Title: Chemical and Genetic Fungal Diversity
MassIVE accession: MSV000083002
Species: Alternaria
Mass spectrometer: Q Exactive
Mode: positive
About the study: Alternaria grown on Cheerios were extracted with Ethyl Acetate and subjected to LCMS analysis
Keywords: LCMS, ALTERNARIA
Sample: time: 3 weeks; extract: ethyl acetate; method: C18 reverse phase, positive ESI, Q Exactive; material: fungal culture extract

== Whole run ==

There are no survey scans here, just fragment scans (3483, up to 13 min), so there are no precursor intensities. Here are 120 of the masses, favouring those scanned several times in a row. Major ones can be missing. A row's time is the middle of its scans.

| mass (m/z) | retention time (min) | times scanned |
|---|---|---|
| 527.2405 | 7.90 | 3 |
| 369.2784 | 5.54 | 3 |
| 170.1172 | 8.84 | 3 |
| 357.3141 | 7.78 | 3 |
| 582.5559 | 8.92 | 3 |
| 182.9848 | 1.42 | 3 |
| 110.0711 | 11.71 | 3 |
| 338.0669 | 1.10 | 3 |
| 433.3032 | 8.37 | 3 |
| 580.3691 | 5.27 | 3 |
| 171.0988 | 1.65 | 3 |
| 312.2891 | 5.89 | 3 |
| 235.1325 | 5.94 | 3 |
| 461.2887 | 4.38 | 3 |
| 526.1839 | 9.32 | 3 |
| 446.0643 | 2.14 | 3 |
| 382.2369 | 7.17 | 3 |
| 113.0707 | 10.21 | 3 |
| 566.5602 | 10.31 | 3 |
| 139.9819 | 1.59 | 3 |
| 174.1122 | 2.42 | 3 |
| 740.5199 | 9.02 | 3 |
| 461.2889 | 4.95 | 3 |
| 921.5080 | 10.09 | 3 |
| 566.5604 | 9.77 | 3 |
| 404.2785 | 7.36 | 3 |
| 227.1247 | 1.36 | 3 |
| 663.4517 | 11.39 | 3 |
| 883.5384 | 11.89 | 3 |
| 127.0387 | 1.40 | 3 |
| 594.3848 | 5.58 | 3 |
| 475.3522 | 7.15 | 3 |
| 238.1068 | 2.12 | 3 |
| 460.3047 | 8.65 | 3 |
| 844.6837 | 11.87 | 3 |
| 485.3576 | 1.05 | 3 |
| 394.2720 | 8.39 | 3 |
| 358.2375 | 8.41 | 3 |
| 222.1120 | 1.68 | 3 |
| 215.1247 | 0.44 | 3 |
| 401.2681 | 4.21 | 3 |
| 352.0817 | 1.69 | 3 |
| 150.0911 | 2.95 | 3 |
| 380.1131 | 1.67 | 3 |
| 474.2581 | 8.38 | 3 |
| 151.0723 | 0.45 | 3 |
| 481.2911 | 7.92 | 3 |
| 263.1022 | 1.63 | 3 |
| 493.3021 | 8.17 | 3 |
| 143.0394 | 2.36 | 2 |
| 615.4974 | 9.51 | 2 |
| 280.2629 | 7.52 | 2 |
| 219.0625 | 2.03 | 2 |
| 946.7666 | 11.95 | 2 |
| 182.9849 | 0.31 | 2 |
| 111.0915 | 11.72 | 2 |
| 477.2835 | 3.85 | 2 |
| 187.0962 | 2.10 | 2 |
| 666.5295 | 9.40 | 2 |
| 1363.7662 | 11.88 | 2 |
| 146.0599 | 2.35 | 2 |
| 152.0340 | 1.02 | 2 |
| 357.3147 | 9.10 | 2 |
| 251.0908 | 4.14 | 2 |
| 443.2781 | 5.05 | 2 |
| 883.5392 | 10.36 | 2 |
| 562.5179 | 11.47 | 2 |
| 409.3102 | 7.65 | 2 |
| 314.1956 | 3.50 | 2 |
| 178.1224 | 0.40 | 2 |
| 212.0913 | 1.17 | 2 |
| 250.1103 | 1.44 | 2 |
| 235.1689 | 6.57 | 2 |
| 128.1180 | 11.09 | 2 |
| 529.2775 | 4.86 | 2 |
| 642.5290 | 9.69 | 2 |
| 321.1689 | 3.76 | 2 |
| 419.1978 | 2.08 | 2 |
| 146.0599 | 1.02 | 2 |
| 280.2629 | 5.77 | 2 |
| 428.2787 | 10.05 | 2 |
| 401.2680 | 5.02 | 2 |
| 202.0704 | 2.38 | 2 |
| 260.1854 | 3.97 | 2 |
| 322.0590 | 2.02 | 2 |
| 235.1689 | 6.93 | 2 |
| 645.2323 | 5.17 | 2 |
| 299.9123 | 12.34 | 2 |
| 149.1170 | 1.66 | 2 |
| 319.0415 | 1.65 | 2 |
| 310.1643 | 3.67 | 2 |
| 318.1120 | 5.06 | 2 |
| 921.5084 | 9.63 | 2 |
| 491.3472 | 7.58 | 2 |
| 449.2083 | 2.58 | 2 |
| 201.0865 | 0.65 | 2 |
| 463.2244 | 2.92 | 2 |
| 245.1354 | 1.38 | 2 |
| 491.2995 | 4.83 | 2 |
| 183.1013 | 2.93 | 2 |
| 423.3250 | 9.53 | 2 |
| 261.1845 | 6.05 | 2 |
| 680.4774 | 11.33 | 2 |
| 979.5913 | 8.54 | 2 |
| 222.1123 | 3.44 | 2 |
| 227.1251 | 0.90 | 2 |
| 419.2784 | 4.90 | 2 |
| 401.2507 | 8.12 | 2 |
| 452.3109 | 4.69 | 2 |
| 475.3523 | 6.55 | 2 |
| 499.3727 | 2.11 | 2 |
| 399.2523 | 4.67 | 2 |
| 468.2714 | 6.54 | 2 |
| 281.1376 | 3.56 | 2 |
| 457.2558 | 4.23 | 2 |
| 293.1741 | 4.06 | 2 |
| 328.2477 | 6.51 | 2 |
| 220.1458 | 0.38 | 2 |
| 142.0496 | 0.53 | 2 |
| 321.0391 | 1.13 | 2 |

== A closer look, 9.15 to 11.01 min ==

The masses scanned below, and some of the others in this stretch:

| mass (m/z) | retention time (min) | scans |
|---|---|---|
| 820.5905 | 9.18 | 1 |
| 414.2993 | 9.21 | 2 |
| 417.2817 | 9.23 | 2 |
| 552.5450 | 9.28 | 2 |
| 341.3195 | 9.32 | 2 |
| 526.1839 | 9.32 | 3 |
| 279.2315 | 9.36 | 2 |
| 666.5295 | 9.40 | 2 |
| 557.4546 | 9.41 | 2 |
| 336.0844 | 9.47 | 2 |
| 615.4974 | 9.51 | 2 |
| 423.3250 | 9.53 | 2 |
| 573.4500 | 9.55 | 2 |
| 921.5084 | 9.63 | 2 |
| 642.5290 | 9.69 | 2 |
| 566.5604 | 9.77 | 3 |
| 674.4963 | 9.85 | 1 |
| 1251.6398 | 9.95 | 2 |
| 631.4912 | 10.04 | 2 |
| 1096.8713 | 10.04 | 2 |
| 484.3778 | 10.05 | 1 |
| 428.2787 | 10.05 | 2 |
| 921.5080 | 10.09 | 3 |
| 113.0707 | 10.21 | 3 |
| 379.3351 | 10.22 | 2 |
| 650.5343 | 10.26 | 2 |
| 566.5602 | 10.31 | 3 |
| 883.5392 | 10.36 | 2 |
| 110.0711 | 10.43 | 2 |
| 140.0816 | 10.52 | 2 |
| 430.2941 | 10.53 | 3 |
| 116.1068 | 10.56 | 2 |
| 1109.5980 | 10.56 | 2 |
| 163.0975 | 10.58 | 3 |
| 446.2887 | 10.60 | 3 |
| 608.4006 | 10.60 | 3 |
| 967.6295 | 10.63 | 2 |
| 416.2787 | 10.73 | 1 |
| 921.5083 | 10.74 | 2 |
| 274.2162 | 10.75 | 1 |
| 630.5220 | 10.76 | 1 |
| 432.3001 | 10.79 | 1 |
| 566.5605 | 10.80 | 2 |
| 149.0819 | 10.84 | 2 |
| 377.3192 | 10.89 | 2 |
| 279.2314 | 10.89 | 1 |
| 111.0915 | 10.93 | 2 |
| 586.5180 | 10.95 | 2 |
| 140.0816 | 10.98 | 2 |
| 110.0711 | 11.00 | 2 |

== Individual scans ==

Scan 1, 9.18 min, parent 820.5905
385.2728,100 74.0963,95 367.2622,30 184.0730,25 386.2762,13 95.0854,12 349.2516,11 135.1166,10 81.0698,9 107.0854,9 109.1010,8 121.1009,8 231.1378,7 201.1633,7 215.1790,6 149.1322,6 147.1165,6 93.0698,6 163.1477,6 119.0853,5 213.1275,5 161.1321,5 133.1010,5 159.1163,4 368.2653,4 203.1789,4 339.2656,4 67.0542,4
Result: Composition C47H82NO10+; not identified further.
Peak assignments: 385.2728 C25H37O3+; 367.2622 C25H35O2+; 349.2516 C25H33O+; 231.1378 C15H19O2+; 215.1790 C16H23+; 213.1275 C15H17O+; 203.1789 C15H23+; 201.1633 C15H21+; 163.1477 C12H19+; 161.1321 C12H17+; 159.1163 C12H15+; 149.1322 C11H17+; 147.1165 C11H15+; 135.1166 C10H15+; 133.1010 C10H13+; 119.0853 C9H11+; 109.1010 C8H13+; 107.0854 C8H11+; 95.0854 C7H11+; 93.0698 C7H9+; 81.0698 C6H9+

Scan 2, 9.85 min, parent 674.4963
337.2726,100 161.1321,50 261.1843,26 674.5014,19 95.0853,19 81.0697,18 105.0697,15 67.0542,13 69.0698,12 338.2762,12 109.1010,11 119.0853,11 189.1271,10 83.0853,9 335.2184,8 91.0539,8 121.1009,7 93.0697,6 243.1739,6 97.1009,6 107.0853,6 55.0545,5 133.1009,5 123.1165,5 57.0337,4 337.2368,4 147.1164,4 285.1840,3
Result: C40H68NO7+ fits the precursor's mass; [M+NH4]+ of C40H64O7. Structure not assigned.
Peak assignments: 674.5014 precursor; 337.2726 C21H37O3+; 337.2368 C20H33O4+; 261.1843 C17H25O2+; 243.1739 C17H23O+; 189.1271 C13H17O+; 161.1321 C12H17+; 147.1164 C11H15+; 133.1009 C10H13+; 123.1165 C9H15+; 119.0853 C9H11+; 109.1010 C8H13+; 107.0853 C8H11+; 105.0697 C8H9+; 97.1009 C7H13+; 95.0853 C7H11+; 93.0697 C7H9+; 91.0539 C7H7+; 83.0853 C6H11+; 81.0697 C6H9+; 69.0698 C5H9+; 67.0542 C5H7+; 57.0337 C3H5O+; 55.0545 C4H7+

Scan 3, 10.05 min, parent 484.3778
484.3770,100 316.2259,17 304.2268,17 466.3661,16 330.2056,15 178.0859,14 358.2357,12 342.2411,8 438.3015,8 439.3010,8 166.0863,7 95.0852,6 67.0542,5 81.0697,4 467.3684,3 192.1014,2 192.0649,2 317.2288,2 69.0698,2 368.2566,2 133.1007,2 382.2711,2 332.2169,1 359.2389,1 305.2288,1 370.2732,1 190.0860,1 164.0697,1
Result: Composition C31H50NO3+; not identified further.
Peak assignments: 484.3770 precursor; 466.3661 C31H48NO2+; 370.2732 C24H36NO2+; 368.2566 C24H34NO2+; 358.2357 C22H32NO3+; 342.2411 C22H32NO2+; 330.2056 C20H28NO3+; 316.2259 C20H30NO2+; 304.2268 C19H30NO2+; 192.1014 C11H14NO2+; 192.0649 C10H10NO3+; 190.0860 C11H12NO2+; 178.0859 C10H12NO2+; 166.0863 C9H12NO2+; 164.0697 C9H10NO2+; 133.1007 C10H13+; 95.0852 C7H11+; 81.0697 C6H9+; 69.0698 C5H9+; 67.0542 C5H7+

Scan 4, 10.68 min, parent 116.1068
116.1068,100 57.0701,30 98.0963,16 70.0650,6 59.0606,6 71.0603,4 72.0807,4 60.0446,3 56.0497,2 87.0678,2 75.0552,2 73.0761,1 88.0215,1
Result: Composition C6H14NO+; not identified further.
Peak assignments: 116.1068 precursor; 98.0963 C6H12N+; 72.0807 C4H10N+; 70.0650 C4H8N+; 60.0446 C2H6NO+; 57.0701 C4H9+; 56.0497 C3H6N+

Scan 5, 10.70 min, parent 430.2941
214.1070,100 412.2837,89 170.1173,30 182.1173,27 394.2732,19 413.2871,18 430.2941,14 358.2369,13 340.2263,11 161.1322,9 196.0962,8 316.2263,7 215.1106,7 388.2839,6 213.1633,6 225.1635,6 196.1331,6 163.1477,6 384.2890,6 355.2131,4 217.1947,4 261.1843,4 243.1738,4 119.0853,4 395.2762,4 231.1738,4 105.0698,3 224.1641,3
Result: C26H39NO4, [M+H]+, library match (level 2). SMILES CCC(C)c1c(O)c(C(=O)C2C3C(C)CC(C)CC3C=CC2C2(C)OC2C)c(O)n1C No standard was run, so an isomer is possible.
Peak assignments: 430.2941 precursor; 412.2837 C26H38NO3+; 394.2732 C26H36NO2+; 388.2839 C24H38NO3+; 384.2890 C25H38NO2+; 358.2369 C22H32NO3+; 340.2263 C22H30NO2+; 316.2263 C20H30NO2+; 261.1843 C17H25O2+; 243.1738 C17H23O+; 231.1738 C16H23O+; 225.1635 C17H21+; 224.1641 C13H22NO2+; 217.1947 C16H25+; 214.1070 C10H16NO4+; 213.1633 C16H21+; 196.1331 C11H18NO2+; 196.0962 C10H14NO3+; 182.1173 C10H16NO2+; 170.1173 C9H16NO2+; 163.1477 C12H19+; 161.1322 C12H17+; 119.0853 C9H11+; 105.0698 C8H9+

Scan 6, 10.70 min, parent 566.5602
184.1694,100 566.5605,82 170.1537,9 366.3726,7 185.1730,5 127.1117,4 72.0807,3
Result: Ion C35H72N3O2+, likely [M+H]+ of C35H71N3O2; structure open.
Peak assignments: 566.5605 precursor; 366.3726 C24H48NO+; 184.1694 C11H22NO+; 170.1537 C10H20NO+; 127.1117 C8H15O+
Possible structures for C35H71N3O2 [M+H]+ (probability): CCCCCCCCCCCCCCCCCCCC(=O)NCCCCNCCCNC(=O)CCCCCCC (in silico): 14%; something else: 86%

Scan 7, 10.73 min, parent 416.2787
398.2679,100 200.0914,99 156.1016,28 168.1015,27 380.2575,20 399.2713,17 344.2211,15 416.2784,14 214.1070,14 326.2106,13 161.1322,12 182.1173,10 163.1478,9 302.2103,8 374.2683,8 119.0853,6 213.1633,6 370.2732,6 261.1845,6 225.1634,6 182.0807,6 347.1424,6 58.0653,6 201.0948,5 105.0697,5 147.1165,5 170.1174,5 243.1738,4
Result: Level 3: related to the [M+H]+ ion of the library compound, CCC(C)c1c(O)c(C(=O)C2C3C(C)CC(C)CC3C=CC2C2(C)OC2C)c(O)n1C, with -CH2 (-14.0157 Da). Likely C25H37NO4, observed as [M+H]+. Reads as one CH2 fewer (demethylated form or lower homolog). The link is tentative.
Peak assignments: 416.2784 precursor; 398.2679 C25H36NO3+; 380.2575 C25H34NO2+; 374.2683 C23H36NO3+; 370.2732 C24H36NO2+; 344.2211 C21H30NO3+; 326.2106 C21H28NO2+; 302.2103 C19H28NO2+; 261.1845 C17H25O2+; 243.1738 C17H23O+; 225.1634 C17H21+; 214.1070 C10H16NO4+; 213.1633 C16H21+; 200.0914 C9H14NO4+; 182.1173 C10H16NO2+; 182.0807 C9H12NO3+; 170.1174 C9H16NO2+; 168.1015 C9H14NO2+; 163.1478 C12H19+; 161.1322 C12H17+; 156.1016 C8H14NO2+; 147.1165 C11H15+; 119.0853 C9H11+; 105.0697 C8H9+

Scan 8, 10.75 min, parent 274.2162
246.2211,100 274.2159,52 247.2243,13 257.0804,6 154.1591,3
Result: Ion C18H28NO+, likely [M+H]+ of C18H27NO; structure open.
Peak assignments: 274.2159 precursor; 246.2211 C17H28N+

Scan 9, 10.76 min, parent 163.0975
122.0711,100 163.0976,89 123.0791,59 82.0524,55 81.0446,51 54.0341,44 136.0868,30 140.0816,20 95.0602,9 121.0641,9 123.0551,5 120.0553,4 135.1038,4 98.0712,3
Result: Composition C8H11N4+; not identified further.
Peak assignments: 163.0976 precursor; 136.0868 C7H10N3+; 123.0791 C6H9N3+•; 122.0711 C6H8N3+; 120.0553 C6H6N3+; 95.0602 C5H7N2+; 81.0446 C4H5N2+; 54.0341 C3H4N+

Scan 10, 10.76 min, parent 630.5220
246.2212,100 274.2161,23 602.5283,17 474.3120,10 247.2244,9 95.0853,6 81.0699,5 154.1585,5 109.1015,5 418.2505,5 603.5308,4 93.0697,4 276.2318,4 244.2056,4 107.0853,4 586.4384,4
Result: Mass differences fit CO to 602.5283. Low-mass fragments fit 95.0853 C7H11+. Ranked ion formulas (unconfirmed): C43H68NO2+, score 0.22.

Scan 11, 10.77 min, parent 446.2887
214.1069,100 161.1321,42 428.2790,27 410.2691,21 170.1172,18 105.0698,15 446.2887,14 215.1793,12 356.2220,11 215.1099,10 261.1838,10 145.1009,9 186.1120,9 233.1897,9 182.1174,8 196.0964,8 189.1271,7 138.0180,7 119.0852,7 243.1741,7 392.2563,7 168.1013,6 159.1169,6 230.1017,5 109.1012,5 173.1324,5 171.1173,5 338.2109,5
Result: Level 3: related to the [M+H]+ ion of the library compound, CCC(C)c1c(O)c(C(=O)C2C3C(C)CC(C)CC3C=CC2C2(C)OC2C)c(O)n1C, with +O (+15.9949 Da). So [M+H]+ of C26H39NO5. The formula is firmer than the structure.
Peak assignments: 446.2887 precursor; 428.2790 C26H38NO4+; 410.2691 C26H36NO3+; 356.2220 C22H30NO3+; 261.1838 C17H25O2+; 243.1741 C17H23O+; 233.1897 C16H25O+; 230.1017 C10H16NO5+; 215.1793 C16H23+; 214.1069 C10H16NO4+; 196.0964 C10H14NO3+; 189.1271 C13H17O+; 186.1120 C9H16NO3+; 182.1174 C10H16NO2+; 171.1173 C13H15+; 170.1172 C9H16NO2+; 168.1013 C9H14NO2+; 161.1321 C12H17+; 159.1169 C12H15+; 145.1009 C11H13+; 119.0852 C9H11+; 109.1012 C8H13+; 105.0698 C8H9+

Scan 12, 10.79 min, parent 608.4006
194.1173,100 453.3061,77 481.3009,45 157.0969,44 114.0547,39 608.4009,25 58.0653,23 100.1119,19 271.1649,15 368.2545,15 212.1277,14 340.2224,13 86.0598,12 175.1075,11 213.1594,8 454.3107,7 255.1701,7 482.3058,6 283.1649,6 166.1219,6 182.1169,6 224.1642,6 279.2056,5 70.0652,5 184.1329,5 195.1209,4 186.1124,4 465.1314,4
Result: Ion C31H54N5O7+, likely [M+H]+ of C31H53N5O7; structure open.
Peak assignments: 608.4009 precursor; 481.3009 C24H41N4O6+; 453.3061 C23H41N4O5+; 368.2545 C19H34N3O4+; 340.2224 C17H30N3O4+; 283.1649 C14H23N2O4+; 279.2056 C16H27N2O2+; 271.1649 C13H23N2O4+; 255.1701 C13H23N2O3+; 224.1642 C13H22NO2+; 213.1594 C11H21N2O2+; 212.1277 C11H18NO3+; 194.1173 C11H16NO2+; 186.1124 C9H16NO3+; 184.1329 C10H18NO2+; 182.1169 C10H16NO2+; 175.1075 C7H15N2O3+; 166.1219 C10H16NO+; 157.0969 C7H13N2O2+; 114.0547 C5H8NO2+; 100.1119 C6H14N+; 86.0598 C4H8NO+; 70.0652 C4H8N+; 58.0653 C3H8N+
Possible structures for C31H53N5O7 [M+H]+ (probability): CCC(C)C1NC(=O)C2CCCN2C(=O)C(C(C)CC)OC(=O)CCNC(=O)C(C)N(C)C(=O)C(C(C)CC)N(C)C1=O: 7%; CCC(C)C1N=C(O)C2CCCN2C(=O)C(CC(C)C)OC(=O)CCN=C(O)C(C)N(C)C(=O)C(C(C)CC)N(C)C1=O: 6%; something else: 87%

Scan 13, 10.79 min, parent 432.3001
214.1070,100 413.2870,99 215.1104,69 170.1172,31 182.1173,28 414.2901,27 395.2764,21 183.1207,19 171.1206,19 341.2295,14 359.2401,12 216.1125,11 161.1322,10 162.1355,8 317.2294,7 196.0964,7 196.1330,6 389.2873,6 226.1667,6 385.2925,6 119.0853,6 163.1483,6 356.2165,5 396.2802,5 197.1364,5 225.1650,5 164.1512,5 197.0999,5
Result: Best ion formula, uncertain: C26H40NO4+. The selected precursor is its M+2 isotope peak.

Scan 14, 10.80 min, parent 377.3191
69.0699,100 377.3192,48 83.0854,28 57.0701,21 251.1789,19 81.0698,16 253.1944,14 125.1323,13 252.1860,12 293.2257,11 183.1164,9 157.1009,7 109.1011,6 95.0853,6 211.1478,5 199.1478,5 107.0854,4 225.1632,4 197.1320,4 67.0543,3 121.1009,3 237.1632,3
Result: Composition C28H41+; not identified further.
Peak assignments: 377.3192 precursor; 293.2257 C22H29+; 253.1944 C19H25+; 252.1860 C19H24+•; 251.1789 C19H23+; 211.1478 C16H19+; 199.1478 C15H19+; 183.1164 C14H15+; 157.1009 C12H13+; 125.1323 C9H17+; 109.1011 C8H13+; 95.0853 C7H11+; 83.0854 C6H11+; 81.0698 C6H9+; 69.0699 C5H9+; 57.0701 C4H9+

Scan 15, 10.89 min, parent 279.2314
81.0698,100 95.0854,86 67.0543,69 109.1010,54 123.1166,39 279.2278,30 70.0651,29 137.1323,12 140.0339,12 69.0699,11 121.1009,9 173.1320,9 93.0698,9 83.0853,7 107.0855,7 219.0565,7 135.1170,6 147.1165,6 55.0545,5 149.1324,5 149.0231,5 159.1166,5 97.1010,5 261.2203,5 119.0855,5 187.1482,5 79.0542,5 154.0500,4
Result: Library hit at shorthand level: FA 18:3 | C18H30O2 | [M+H]+. The chain is known only by its carbons and double bonds.
Peak assignments: 261.2203 C18H29O+; 149.1324 C11H17+; 147.1165 C11H15+; 137.1323 C10H17+; 135.1170 C10H15+; 123.1166 C9H15+; 119.0855 C9H11+; 109.1010 C8H13+; 107.0855 C8H11+; 97.1010 C7H13+; 95.0854 C7H11+; 93.0698 C7H9+; 83.0853 C6H11+; 81.0698 C6H9+; 79.0542 C6H7+; 69.0699 C5H9+; 67.0543 C5H7+; 55.0545 C4H7+

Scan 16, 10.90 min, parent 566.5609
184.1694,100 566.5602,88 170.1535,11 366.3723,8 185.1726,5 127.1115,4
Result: Ion C35H72N3O2+, likely [M+H]+ of C35H71N3O2; structure open.
Peak assignments: 566.5602 precursor; 366.3723 C24H48NO+; 184.1694 C11H22NO+; 170.1535 C10H20NO+; 127.1115 C8H15O+
Possible structures for C35H71N3O2 [M+H]+ (probability): CCCCCCCCCCCCCCCCCCCC(=O)NCCCCNCCCNC(=O)CCCCCCC (in silico): 14%; something else: 86%

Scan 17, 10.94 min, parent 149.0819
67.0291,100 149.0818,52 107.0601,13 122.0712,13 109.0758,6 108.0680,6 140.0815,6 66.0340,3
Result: Composition C7H9N4+; not identified further.
Peak assignments: 149.0818 precursor; 122.0712 C6H8N3+; 109.0758 C6H9N2+; 107.0601 C6H7N2+; 67.0291 C3H3N2+

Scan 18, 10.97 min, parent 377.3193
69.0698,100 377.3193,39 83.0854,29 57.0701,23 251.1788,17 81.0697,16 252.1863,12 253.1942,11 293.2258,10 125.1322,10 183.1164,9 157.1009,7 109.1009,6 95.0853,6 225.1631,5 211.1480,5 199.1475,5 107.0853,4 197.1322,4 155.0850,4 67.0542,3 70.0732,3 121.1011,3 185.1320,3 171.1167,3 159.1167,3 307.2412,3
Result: Composition C28H41+; not identified further.
Peak assignments: 377.3193 precursor; 293.2258 C22H29+; 253.1942 C19H25+; 252.1863 C19H24+•; 251.1788 C19H23+; 225.1631 C17H21+; 211.1480 C16H19+; 199.1475 C15H19+; 183.1164 C14H15+; 157.1009 C12H13+; 125.1322 C9H17+; 109.1009 C8H13+; 107.0853 C8H11+; 95.0853 C7H11+; 83.0854 C6H11+; 81.0697 C6H9+; 69.0698 C5H9+; 57.0701 C4H9+

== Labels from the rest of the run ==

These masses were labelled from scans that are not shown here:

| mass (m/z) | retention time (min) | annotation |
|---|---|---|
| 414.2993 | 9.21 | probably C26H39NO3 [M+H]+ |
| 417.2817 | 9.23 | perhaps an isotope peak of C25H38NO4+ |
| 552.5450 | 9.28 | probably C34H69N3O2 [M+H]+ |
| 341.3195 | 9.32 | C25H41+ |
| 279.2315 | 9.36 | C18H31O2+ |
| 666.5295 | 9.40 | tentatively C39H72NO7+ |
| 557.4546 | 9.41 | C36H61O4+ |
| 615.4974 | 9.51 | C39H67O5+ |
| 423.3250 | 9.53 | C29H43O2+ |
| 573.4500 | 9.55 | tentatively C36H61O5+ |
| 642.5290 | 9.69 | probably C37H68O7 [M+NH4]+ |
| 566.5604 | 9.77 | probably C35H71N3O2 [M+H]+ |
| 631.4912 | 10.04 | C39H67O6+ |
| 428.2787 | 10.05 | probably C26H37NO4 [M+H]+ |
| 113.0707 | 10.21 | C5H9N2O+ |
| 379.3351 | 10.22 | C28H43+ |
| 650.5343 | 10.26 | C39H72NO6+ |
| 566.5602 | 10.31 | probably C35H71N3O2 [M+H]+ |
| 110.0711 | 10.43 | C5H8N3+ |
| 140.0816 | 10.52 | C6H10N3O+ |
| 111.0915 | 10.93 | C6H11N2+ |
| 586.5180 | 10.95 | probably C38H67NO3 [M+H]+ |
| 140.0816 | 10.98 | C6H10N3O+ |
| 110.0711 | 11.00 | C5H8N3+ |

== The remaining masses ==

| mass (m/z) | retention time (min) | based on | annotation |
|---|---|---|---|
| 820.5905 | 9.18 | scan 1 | C47H82NO10+ |
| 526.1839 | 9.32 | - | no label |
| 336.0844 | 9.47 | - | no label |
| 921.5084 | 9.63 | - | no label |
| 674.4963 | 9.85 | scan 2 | probably C40H64O7 [M+NH4]+ |
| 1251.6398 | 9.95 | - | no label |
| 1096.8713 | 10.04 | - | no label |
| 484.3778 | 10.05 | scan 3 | C31H50NO3+ |
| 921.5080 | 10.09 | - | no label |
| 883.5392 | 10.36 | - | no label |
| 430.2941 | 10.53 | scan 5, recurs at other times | putatively CCC(C)c1c(O)c(C(=O)C2C3C(C)CC(C)CC3C=CC2C2(C)OC2C)c(O)n1C, C26H39NO4 [M+H]+ (perhaps background, or a peak's tail) |
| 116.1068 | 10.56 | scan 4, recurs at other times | C6H14NO+ (perhaps background, or a peak's tail) |
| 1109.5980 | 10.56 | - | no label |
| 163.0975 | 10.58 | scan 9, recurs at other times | C8H11N4+ (perhaps background, or a peak's tail) |
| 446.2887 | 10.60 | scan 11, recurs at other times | probably C26H39NO5 [M+H]+ (perhaps background, or a peak's tail) |
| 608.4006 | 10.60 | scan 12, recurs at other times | probably C31H53N5O7 [M+H]+ (perhaps background, or a peak's tail) |
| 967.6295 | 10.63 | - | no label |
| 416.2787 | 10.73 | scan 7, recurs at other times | probably C25H37NO4 [M+H]+ (perhaps background, or a peak's tail) |
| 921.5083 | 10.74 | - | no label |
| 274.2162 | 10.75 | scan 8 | probably C18H27NO [M+H]+ |
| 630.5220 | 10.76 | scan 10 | no label |
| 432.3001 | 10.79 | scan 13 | perhaps an isotope peak of C26H40NO4+ |
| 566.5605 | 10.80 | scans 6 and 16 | probably C35H71N3O2 [M+H]+ |
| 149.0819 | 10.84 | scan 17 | C7H9N4+ |
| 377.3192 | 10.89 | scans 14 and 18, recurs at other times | C28H41+ (perhaps background, or a peak's tail) |
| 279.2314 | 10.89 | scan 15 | putatively FA 18:3, C18H30O2 [M+H]+ |